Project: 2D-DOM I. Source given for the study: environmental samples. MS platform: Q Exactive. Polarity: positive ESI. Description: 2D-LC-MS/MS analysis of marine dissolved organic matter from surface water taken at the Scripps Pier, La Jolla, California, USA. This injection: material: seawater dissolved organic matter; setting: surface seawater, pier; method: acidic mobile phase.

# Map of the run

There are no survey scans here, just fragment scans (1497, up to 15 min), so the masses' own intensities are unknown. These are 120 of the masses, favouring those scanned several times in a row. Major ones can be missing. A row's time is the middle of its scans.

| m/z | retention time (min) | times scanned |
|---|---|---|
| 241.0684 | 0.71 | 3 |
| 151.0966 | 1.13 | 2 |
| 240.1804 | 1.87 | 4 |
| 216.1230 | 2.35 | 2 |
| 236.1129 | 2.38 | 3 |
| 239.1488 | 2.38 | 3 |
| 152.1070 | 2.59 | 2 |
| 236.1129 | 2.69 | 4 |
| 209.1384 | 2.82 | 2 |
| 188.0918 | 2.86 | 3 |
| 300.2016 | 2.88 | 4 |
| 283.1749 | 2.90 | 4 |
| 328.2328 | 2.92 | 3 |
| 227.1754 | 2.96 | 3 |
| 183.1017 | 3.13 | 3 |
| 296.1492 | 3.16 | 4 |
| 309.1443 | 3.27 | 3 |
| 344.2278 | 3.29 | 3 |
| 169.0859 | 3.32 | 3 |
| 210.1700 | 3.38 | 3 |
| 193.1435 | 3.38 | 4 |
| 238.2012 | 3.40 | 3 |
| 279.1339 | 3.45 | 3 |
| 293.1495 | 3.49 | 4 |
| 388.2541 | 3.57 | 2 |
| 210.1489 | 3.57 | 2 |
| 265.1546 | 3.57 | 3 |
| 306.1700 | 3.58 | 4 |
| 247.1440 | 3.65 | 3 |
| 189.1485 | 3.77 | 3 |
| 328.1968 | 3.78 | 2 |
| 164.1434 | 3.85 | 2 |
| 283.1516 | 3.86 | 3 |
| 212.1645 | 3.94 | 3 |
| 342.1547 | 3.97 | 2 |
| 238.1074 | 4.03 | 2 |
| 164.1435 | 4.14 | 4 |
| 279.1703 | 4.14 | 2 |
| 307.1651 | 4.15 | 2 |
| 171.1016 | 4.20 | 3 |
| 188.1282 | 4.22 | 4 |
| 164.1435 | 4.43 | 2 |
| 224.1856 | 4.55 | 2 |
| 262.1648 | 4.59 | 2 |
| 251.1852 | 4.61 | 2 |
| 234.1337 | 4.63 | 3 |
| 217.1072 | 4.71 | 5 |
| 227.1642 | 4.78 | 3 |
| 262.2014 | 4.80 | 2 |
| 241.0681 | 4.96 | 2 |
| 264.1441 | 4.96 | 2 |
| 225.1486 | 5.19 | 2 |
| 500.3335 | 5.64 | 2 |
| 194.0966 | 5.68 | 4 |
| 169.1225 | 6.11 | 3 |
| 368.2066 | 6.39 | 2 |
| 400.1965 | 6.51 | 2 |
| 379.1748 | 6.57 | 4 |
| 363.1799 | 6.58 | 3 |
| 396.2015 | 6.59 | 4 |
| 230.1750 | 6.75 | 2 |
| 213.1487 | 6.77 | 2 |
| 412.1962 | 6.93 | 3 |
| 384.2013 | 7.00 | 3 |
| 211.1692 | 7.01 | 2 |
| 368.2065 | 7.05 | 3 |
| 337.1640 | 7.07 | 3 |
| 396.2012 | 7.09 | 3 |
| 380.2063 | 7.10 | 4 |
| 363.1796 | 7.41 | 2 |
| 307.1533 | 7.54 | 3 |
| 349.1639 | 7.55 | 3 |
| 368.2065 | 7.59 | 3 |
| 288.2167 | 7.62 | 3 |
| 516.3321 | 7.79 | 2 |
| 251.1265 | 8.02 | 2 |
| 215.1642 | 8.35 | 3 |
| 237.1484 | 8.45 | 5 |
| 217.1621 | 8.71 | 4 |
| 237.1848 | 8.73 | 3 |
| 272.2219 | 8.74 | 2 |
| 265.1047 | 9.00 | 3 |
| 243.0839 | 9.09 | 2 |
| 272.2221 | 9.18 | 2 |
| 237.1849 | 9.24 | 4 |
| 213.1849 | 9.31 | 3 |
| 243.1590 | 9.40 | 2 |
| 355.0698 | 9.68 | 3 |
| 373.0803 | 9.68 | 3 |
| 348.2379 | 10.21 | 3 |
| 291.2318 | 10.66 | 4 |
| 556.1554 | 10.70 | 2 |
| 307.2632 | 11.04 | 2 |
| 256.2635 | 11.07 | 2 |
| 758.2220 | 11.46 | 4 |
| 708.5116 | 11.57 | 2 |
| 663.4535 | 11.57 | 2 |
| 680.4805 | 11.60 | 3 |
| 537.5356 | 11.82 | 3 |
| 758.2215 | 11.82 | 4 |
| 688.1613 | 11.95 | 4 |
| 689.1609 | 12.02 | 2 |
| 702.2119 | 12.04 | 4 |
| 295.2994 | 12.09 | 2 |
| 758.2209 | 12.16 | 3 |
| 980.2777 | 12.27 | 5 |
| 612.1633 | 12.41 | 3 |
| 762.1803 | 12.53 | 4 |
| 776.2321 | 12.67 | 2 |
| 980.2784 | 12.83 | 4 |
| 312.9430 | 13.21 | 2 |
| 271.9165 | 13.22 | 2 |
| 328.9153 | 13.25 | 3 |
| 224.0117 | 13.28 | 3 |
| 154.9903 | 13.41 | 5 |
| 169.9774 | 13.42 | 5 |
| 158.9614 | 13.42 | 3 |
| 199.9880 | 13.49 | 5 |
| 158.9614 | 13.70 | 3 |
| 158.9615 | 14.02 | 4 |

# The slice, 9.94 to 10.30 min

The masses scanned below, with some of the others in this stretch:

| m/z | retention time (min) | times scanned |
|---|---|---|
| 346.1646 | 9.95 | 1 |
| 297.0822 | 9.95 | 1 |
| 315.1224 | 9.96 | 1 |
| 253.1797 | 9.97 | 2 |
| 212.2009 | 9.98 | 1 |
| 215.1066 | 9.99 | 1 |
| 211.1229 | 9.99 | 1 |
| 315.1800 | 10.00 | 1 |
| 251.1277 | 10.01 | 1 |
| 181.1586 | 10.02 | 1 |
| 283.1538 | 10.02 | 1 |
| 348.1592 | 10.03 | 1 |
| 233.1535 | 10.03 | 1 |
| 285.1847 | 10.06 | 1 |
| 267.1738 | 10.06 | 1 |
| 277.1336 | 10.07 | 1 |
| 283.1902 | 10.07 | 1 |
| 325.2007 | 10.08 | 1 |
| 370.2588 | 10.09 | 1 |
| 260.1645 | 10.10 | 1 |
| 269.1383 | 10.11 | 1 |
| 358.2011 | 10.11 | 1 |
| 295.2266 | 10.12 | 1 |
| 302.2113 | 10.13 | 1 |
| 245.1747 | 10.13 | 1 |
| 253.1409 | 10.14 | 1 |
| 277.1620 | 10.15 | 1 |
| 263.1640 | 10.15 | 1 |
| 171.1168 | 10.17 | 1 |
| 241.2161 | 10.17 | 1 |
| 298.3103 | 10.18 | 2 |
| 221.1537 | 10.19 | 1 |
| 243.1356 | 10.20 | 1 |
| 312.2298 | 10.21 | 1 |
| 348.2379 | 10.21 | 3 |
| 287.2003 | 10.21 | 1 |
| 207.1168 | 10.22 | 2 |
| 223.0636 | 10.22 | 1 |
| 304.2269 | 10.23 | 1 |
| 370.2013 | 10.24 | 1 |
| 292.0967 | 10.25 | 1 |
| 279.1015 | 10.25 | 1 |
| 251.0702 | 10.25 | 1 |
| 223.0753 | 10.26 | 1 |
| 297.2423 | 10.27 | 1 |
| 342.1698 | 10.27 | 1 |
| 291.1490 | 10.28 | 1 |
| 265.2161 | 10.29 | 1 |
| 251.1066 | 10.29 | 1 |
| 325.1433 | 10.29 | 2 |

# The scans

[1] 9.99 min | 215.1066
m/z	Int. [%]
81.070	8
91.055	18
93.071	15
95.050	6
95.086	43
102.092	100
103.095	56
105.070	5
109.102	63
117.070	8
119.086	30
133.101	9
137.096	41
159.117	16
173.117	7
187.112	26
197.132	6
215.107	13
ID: Best ion formula, uncertain: C14H15O2+. The call may need more than this one scan.

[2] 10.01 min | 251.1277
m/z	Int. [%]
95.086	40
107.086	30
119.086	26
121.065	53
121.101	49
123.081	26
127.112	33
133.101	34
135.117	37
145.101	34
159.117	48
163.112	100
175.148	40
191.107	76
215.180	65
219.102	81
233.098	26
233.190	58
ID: C14H19O4+; most likely C14H18O4 as [M+H]+. No structure assigned. (p = 0.85).
Annotated peaks: 95.086 = C7H11+; 107.086 = C8H11+; 119.086 = C9H11+; 121.065 = C8H9O+; 121.101 = C9H13+; 123.081 = C8H11O+; 127.112 = C8H15O+; 133.101 = C10H13+; 135.117 = C10H15+; 145.101 = C11H13+; 159.117 = C12H15+; 163.112 = C11H15O+; 191.107 = C12H15O2+; 219.102 = C13H15O3+

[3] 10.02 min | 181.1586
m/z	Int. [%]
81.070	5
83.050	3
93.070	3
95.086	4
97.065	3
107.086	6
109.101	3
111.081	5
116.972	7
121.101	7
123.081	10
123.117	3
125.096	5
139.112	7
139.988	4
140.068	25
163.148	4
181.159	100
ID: Ion formula C12H21O+; adduct and structure open. Possibly formed in the source. (p = 1.00).
Annotated peaks: 81.070 = C6H9+; 83.050 = C5H7O+; 93.070 = C7H9+; 95.086 = C7H11+; 97.065 = C6H9O+; 107.086 = C8H11+; 109.101 = C8H13+; 111.081 = C7H11O+; 121.101 = C9H13+; 123.081 = C8H11O+; 123.117 = C9H15+; 125.096 = C8H13O+; 139.112 = C9H15O+; 163.148 = C12H19+; 181.159 = C12H21O+ precursor

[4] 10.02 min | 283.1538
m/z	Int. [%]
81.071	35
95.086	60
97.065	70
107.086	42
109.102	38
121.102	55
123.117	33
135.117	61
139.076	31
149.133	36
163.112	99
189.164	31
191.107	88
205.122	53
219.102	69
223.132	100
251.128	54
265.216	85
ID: C15H23O5+; most likely C15H22O5 as [M+H]+. No structure assigned. (p = 0.86).
Annotated peaks: 81.071 = C6H9+; 95.086 = C7H11+; 97.065 = C6H9O+; 107.086 = C8H11+; 109.102 = C8H13+; 121.102 = C9H13+; 123.117 = C9H15+; 135.117 = C10H15+; 139.076 = C8H11O2+; 149.133 = C11H17+; 163.112 = C11H15O+; 191.107 = C12H15O2+; 205.122 = C13H17O2+; 219.102 = C13H15O3+; 251.128 = C14H19O4+

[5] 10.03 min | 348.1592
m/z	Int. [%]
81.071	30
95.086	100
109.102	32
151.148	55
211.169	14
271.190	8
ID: Precursor ion composition C22H22NO3+; no structure assigned.
Annotated peaks: 81.071 = C6H9+; 95.086 = C7H11+; 109.102 = C8H13+

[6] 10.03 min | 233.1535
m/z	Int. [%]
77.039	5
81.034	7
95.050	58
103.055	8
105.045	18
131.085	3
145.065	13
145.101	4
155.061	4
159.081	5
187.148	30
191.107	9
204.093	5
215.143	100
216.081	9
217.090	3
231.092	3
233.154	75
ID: Ion formula C15H21O2+; adduct and structure open. (p = 1.00).
Annotated peaks: 77.039 = C6H5+; 81.034 = C5H5O+; 95.050 = C6H7O+; 103.055 = C8H7+; 145.065 = C10H9O+; 145.101 = C11H13+; 159.081 = C11H11O+; 187.148 = C14H19+; 191.107 = C12H15O2+; 215.143 = C15H19O+; 233.154 = C15H21O2+ precursor

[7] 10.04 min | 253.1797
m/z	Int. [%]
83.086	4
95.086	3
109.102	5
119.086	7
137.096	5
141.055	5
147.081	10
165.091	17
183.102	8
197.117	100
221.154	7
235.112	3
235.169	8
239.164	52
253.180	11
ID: Ion formula C15H25O3+; adduct and structure open. (p = 1.00).
Annotated peaks: 109.102 = C8H13+; 119.086 = C9H11+; 137.096 = C9H13O+; 141.055 = C7H9O3+; 165.091 = C10H13O2+; 183.102 = C10H15O3+; 197.117 = C11H17O3+; 221.154 = C14H21O2+; 235.169 = C15H23O2+; 239.164 = C14H23O3+; 253.180 = C15H25O3+ precursor

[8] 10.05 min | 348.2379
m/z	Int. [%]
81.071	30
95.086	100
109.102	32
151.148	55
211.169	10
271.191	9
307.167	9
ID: Ion formula C17H34NO6+; adduct and structure open. (p = 1.00).
Annotated peaks: 81.071 = C6H9+; 95.086 = C7H11+; 109.102 = C8H13+; 151.148 = C11H19+; 211.169 = C13H23O2+; 271.191 = C15H27O4+

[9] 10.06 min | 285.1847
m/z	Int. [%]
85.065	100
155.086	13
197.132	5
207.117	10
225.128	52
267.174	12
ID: Ion formula C19H25O2+; adduct and structure open. (p = 1.00).
Annotated peaks: 85.065 = C5H9O+; 155.086 = C12H11+; 207.117 = C16H15+; 225.128 = C16H17O+; 267.174 = C19H23O+

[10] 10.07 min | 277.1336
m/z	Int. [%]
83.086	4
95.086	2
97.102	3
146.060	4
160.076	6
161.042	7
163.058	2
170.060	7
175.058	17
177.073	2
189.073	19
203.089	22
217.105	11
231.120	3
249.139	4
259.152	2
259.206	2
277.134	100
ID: Ion formula C18H17N2O+; adduct and structure open. A better scan would help confirm this.

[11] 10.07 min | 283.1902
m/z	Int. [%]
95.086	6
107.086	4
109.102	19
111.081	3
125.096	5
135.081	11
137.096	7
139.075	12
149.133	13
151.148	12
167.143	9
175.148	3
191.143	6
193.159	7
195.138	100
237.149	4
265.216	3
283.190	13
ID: C16H27O4+; most likely C16H26O4 as [M+H]+. No structure assigned. (p = 0.95).
Annotated peaks: 95.086 = C7H11+; 109.102 = C8H13+; 125.096 = C8H13O+; 135.081 = C9H11O+; 137.096 = C9H13O+; 139.075 = C8H11O2+; 149.133 = C11H17+; 151.148 = C11H19+; 167.143 = C11H19O+; 191.143 = C13H19O+; 193.159 = C13H21O+; 195.138 = C12H19O2+; 237.149 = C14H21O3+; 283.190 = C16H27O4+ precursor

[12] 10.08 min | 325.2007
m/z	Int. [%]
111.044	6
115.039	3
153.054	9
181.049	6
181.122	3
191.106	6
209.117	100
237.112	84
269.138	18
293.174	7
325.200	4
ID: C18H29O5+; most likely C18H28O5 as [M+H]+. No structure assigned.

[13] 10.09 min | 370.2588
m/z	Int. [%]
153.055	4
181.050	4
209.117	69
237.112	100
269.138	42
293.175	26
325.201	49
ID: Best ion formula, uncertain: C20H36NO5+. (p = 0.58).
Annotated peaks: 209.117 = C12H17O3+; 269.138 = C14H21O5+; 293.175 = C17H25O4+; 325.201 = C18H29O5+

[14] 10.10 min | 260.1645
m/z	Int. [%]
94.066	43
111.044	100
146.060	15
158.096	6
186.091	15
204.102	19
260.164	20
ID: Ion formula C16H22NO2+; adduct and structure open. (p = 0.99).
Annotated peaks: 94.066 = C6H8N+; 111.044 = C6H7O2+; 146.060 = C9H8NO+; 158.096 = C11H12N+; 186.091 = C12H12NO+; 204.102 = C12H14NO2+; 260.164 = C16H22NO2+ precursor

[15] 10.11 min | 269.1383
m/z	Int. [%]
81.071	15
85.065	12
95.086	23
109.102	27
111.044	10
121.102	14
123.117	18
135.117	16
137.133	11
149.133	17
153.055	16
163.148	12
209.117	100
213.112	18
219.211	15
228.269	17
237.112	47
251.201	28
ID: C14H21O5+; most likely C14H20O5 as [M+H]+. No structure assigned. (p = 0.95).
Annotated peaks: 81.071 = C6H9+; 85.065 = C5H9O+; 95.086 = C7H11+; 109.102 = C8H13+; 111.044 = C6H7O2+; 121.102 = C9H13+; 123.117 = C9H15+; 135.117 = C10H15+; 137.133 = C10H17+; 149.133 = C11H17+; 153.055 = C8H9O3+; 163.148 = C12H19+; 209.117 = C12H17O3+; 213.112 = C11H17O4+; 237.112 = C13H17O4+

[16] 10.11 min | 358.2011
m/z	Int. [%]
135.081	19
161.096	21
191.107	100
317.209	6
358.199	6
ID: Ion formula C21H28NO4+; adduct and structure open. (p = 1.00).
Annotated peaks: 135.081 = C9H11O+; 161.096 = C11H13O+; 191.107 = C12H15O2+; 358.199 = C21H28NO4+ precursor

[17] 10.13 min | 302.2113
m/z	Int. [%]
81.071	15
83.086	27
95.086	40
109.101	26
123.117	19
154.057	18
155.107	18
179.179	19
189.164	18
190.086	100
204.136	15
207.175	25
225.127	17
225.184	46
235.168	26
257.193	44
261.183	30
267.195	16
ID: Best ion formula, uncertain: C19H28NO2+. (p = 0.54).
Annotated peaks: 81.071 = C6H9+; 83.086 = C6H11+; 95.086 = C7H11+; 109.101 = C8H13+; 123.117 = C9H15+; 155.107 = C9H15O2+; 179.179 = C13H23+; 189.164 = C14H21+; 190.086 = C11H12NO2+; 207.175 = C14H23O+; 225.127 = C16H17O+

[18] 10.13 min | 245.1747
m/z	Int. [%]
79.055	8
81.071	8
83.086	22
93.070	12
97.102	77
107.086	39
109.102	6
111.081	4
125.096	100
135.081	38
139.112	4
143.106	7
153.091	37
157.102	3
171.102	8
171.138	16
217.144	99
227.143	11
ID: [M+H]+ of Diethyl azelate (C13H24O4); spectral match. CCOC(=O)CCCCCCCC(=O)OCC.
Annotated peaks: 81.071 = C6H9+; 83.086 = C6H11+; 93.070 = C7H9+; 97.102 = C7H13+; 107.086 = C8H11+; 109.102 = C8H13+; 111.081 = C7H11O+; 125.096 = C8H13O+; 143.106 = C8H15O2+ (*CCCCCC(=O)OCC); 171.102 = C9H15O3+; 171.138 = C10H19O2+ (*CCCCCCCC(=O)OCC); 217.144 = C11H21O4+

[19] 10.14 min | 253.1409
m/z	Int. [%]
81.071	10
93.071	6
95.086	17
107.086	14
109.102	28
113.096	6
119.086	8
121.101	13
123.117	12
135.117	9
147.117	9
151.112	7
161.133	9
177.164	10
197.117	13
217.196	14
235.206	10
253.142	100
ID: C12H22NaO4+; most likely C12H22O4 as [M+Na]+. No structure assigned. Another ion of the same compound would help confirm this. (p = 0.72).
Annotated peaks: 81.071 = C6H9+; 93.071 = C7H9+; 95.086 = C7H11+; 107.086 = C8H11+; 109.102 = C8H13+; 113.096 = C7H13O+; 119.086 = C9H11+; 121.101 = C9H13+; 123.117 = C9H15+; 135.117 = C10H15+; 147.117 = C11H15+; 151.112 = C10H15O+; 161.133 = C12H17+; 197.117 = C11H17O3+; 253.142 = C12H22NaO4+ precursor

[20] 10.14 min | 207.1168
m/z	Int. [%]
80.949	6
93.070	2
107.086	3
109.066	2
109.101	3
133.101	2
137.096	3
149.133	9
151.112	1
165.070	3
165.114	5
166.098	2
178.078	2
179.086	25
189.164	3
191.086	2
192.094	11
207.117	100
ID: Best ion formula, uncertain: C16H15+. (p = 0.81).
Annotated peaks: 93.070 = C7H9+; 107.086 = C8H11+; 165.070 = C13H9+; 179.086 = C14H11+; 191.086 = C15H11+; 192.094 = C15H12+•; 207.117 = C16H15+ precursor

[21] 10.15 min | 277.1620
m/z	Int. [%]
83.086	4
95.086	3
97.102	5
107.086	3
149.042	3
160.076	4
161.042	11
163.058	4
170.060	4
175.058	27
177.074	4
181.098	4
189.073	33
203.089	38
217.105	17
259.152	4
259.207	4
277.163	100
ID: Ion formula C17H25OS+; adduct and structure open. (p = 0.91).
Annotated peaks: 83.086 = C6H11+; 95.086 = C7H11+; 97.102 = C7H13+; 107.086 = C8H11+; 149.042 = C9H9S+; 161.042 = C10H9S+; 163.058 = C10H11S+; 175.058 = C11H11S+; 177.074 = C11H13S+; 189.073 = C12H13S+; 203.089 = C13H15S+; 217.105 = C14H17S+; 259.152 = C17H23S+; 277.163 = C17H25OS+ precursor

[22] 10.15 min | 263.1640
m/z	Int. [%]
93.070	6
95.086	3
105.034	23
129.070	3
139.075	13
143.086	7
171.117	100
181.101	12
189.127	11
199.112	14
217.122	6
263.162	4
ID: Ion formula C16H23O3+; adduct and structure open. (p = 1.00).
Annotated peaks: 93.070 = C7H9+; 105.034 = C7H5O+; 139.075 = C8H11O2+; 143.086 = C11H11+; 171.117 = C13H15+; 181.101 = C14H13+; 189.127 = C13H17O+; 199.112 = C14H15O+; 217.122 = C14H17O2+; 263.162 = C16H23O3+ precursor

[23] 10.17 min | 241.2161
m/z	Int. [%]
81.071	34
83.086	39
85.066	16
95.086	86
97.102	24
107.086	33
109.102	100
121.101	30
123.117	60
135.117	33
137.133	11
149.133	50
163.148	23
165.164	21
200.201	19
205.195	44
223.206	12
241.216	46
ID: C15H29O2+; most likely C15H28O2 as [M+H]+. No structure assigned. (p = 0.88).
Annotated peaks: 81.071 = C6H9+; 83.086 = C6H11+; 85.066 = C5H9O+; 95.086 = C7H11+; 97.102 = C7H13+; 107.086 = C8H11+; 109.102 = C8H13+; 121.101 = C9H13+; 123.117 = C9H15+; 137.133 = C10H17+; 163.148 = C12H19+; 165.164 = C12H21+; 205.195 = C15H25+; 223.206 = C15H27O+; 241.216 = C15H29O2+ precursor

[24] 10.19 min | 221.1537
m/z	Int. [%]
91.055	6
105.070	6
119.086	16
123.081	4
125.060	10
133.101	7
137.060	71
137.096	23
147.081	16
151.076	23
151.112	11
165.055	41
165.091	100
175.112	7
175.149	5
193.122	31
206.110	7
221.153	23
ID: [M+H]+ of C14H20O2; best candidate, uncertain: 2,6-Di-tert-butyl-1,4-benzoquinone, CC(C)(C)C1=CC(=O)C=C(C(C)(C)C)C1=O. (p = 0.61).
Annotated peaks: 91.055 = C7H7+; 105.070 = C8H9+; 119.086 = C9H11+; 123.081 = C8H11O+; 125.060 = C7H9O2+; 133.101 = C10H13+; 137.060 = C8H9O2+; 137.096 = C9H13O+; 147.081 = C10H11O+; 151.076 = C9H11O2+; 151.112 = C10H15O+; 165.091 = C10H13O2+; 175.112 = C12H15O+; 175.149 = C13H19+; 193.122 = C12H17O2+; 221.153 = C14H21O2+ precursor
Candidates for C14H20O2 [M+H]+, with the chance of each: 2,6-Di-tert-butyl-1,4-benzoquinone, CC(C)(C)C1=CC(=O)C=C(C(C)(C)C)C1=O, p=0.61; CC(C)(C)C1=CC(=O)C(C(C)(C)C)=CC1=O, p=0.07; 2,2,5,7,8-Pentamethyl-6-chromanol, Cc1c(C)c2c(c(C)c1O)CCC(C)(C)O2, p=0.06; 2,6-di(butan-2-yl)cyclohexa-2,5-diene-1,4-dione, CCC(C)C1=CC(=O)C=C(C(C)CC)C1=O, p=0.04; not listed, p=0.22

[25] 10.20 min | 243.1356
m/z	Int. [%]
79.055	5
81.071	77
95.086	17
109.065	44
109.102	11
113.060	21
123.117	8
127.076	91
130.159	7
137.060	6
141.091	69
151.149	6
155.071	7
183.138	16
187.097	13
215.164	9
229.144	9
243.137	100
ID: Elutes with scan 24, and together they fit one molecule, C14H20O2, as [M+H]+ there and [M+Na]+ here. So this ion is probably C14H20NaO2+.
Annotated peaks: 79.055 = C6H7+; 81.071 = C6H9+; 95.086 = C7H11+; 109.065 = C7H9O+; 109.102 = C8H13+; 113.060 = C6H9O2+; 123.117 = C9H15+; 127.076 = C7H11O2+; 137.060 = C8H9O2+; 141.091 = C8H13O2+; 151.149 = C11H19+; 183.138 = C11H19O2+; 243.137 = C14H20NaO2+ precursor

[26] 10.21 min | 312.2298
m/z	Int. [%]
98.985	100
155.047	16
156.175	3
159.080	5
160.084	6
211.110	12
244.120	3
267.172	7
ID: C14H35NO4P+; most likely C14H31O4P as [M+NH4]+. No structure assigned. (p = 0.71). Likely class: Organic phosphoric acids and derivatives.
Annotated peaks: 98.985 = H4O4P+; 155.047 = C4H12O4P+; 211.110 = C8H20O4P+; 267.172 = C12H28O4P+
Candidates for C14H31O4P [M+NH4]+, with the chance of each: dibutyl hexyl phosphate, CCCCCCOP(=O)(OCCCC)OCCCC, p=0.11; butyl ethyl octyl phosphate, CCCCCCCCOP(=O)(OCC)OCCCC, p=0.04; not listed, p=0.85

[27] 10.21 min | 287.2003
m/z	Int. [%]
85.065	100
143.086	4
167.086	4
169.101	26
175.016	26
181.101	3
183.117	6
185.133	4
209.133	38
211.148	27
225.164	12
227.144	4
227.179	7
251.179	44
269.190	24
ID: Ion formula C19H27O2+; adduct and structure open. (p = 0.99).
Annotated peaks: 85.065 = C5H9O+; 143.086 = C11H11+; 169.101 = C13H13+; 183.117 = C14H15+; 185.133 = C14H17+; 209.133 = C16H17+; 211.148 = C16H19+; 225.164 = C17H21+; 227.144 = C16H19O+; 227.179 = C17H23+; 251.179 = C19H23+; 269.190 = C19H25O+

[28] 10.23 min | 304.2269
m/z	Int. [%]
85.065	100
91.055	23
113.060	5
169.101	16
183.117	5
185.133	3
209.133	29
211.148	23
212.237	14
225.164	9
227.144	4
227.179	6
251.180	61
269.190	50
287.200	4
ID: Ion formula C19H30NO2+; adduct and structure open. (p = 0.99).
Annotated peaks: 85.065 = C5H9O+; 91.055 = C7H7+; 113.060 = C6H9O2+; 209.133 = C16H17+; 211.148 = C16H19+; 225.164 = C17H21+; 227.144 = C16H19O+; 227.179 = C17H23+; 251.180 = C19H23+; 269.190 = C19H25O+; 287.200 = C19H27O2+

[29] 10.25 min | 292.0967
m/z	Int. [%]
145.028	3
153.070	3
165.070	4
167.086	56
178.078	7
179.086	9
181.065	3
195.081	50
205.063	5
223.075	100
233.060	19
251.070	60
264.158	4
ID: Ion formula C18H14NO3+; adduct and structure open. (p = 0.98).
Annotated peaks: 167.086 = C13H11+; 179.086 = C14H11+; 195.081 = C14H11O+; 223.075 = C15H11O2+; 233.060 = C16H9O2+; 251.070 = C16H11O3+

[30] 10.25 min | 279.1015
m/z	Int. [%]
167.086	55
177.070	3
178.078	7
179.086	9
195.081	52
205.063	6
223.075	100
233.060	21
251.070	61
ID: Ion formula C18H15O3+; adduct and structure open. (p = 1.00).
Annotated peaks: 167.086 = C13H11+; 179.086 = C14H11+; 195.081 = C14H11O+; 223.075 = C15H11O2+; 233.060 = C16H9O2+; 251.070 = C16H11O3+

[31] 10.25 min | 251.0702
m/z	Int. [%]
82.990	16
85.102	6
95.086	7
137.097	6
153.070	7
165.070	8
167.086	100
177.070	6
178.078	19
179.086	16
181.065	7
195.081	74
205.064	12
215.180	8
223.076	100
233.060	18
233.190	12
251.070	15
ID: Ion formula C16H11O3+; adduct and structure open. (p = 1.00).
Annotated peaks: 153.070 = C12H9+; 165.070 = C13H9+; 167.086 = C13H11+; 177.070 = C14H9+; 178.078 = C14H10+•; 179.086 = C14H11+; 181.065 = C13H9O+; 195.081 = C14H11O+; 223.076 = C15H11O2+; 233.060 = C16H9O2+; 251.070 = C16H11O3+ precursor

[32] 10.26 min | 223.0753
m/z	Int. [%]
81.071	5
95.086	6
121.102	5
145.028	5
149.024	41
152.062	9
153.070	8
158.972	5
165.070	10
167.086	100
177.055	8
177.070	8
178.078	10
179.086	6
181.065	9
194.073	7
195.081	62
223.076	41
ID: Ion formula C15H11O2+; adduct and structure open. (p = 1.00).
Annotated peaks: 145.028 = C9H5O2+; 153.070 = C12H9+; 165.070 = C13H9+; 167.086 = C13H11+; 177.070 = C14H9+; 178.078 = C14H10+•; 179.086 = C14H11+; 181.065 = C13H9O+; 195.081 = C14H11O+; 223.076 = C15H11O2+ precursor

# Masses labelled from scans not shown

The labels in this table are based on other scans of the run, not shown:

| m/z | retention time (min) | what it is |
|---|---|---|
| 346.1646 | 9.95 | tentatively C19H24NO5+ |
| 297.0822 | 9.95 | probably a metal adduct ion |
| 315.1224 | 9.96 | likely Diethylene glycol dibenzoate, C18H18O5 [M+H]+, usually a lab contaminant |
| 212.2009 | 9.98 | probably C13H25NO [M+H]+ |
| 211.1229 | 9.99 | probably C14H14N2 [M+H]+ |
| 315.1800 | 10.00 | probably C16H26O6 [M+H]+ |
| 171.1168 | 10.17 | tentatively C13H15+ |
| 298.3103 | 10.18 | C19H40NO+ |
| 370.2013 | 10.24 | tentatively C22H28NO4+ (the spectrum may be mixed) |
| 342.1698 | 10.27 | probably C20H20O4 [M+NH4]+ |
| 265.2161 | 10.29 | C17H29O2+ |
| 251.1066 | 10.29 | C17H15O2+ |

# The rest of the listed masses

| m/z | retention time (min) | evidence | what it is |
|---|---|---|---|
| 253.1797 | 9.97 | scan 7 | C15H25O3+ |
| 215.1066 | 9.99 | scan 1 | tentatively C14H15O2+ |
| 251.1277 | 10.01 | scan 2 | probably C14H18O4 [M+H]+ |
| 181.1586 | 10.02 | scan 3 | C12H21O+ |
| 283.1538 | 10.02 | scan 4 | probably C15H22O5 [M+H]+ |
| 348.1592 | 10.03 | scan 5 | C22H22NO3+ |
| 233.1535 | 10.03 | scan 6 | C15H21O2+ |
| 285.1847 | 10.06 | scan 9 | C19H25O2+ |
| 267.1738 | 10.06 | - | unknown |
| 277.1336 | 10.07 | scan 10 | probably C18H17N2O+ |
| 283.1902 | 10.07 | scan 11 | probably C16H26O4 [M+H]+ |
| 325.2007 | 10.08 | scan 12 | probably C18H28O5 [M+H]+ |
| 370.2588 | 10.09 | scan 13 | tentatively C20H36NO5+ |
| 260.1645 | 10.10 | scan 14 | C16H22NO2+ |
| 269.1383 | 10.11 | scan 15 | probably C14H20O5 [M+H]+ |
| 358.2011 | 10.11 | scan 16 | C21H28NO4+ |
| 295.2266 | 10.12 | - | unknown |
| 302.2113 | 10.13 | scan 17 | tentatively C19H28NO2+ |
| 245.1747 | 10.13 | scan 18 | putatively Diethyl azelate, C13H24O4 [M+H]+, usually a lab contaminant |
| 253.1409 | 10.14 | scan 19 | probably C12H22O4 [M+Na]+ |
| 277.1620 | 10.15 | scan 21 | C17H25OS+ |
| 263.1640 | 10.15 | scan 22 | C16H23O3+ |
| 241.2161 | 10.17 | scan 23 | probably C15H28O2 [M+H]+ |
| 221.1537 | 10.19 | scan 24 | tentatively 2,6-Di-tert-butyl-1,4-benzoquinone, C14H20O2 [M+H]+, usually a lab contaminant |
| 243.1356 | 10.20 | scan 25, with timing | probably [M+Na]+ of the molecule that gives 221.1537 (tentatively 2,6-Di-tert-butyl-1,4-benzoquinone), usually a lab contaminant |
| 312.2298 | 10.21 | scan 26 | probably C14H31O4P [M+NH4]+ |
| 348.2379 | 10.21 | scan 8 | C17H34NO6+ |
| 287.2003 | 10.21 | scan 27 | C19H27O2+ |
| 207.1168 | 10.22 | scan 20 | tentatively C16H15+ |
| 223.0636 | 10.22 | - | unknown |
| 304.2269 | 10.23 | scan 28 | C19H30NO2+ |
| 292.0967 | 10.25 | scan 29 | C18H14NO3+ |
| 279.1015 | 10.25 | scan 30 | C18H15O3+ |
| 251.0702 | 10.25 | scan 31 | C16H11O3+ |
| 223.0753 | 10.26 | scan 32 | C15H11O2+ |
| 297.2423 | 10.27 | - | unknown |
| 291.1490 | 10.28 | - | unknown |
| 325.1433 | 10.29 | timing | probably [M+H]+ of the molecule that gives 342.1698 (C20H20O4) |

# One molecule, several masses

- At 10.19 min, 2 masses probably come from one molecule, tentatively 2,6-Di-tert-butyl-1,4-benzoquinone (C14H20O2), usually a lab contaminant: 221.1537 [M+H]+ and 243.1356 [M+Na]+.
- At 10.27 min, 2 masses probably come from one molecule, C20H20O4: 342.1698 [M+NH4]+ and 325.1433 [M+H]+.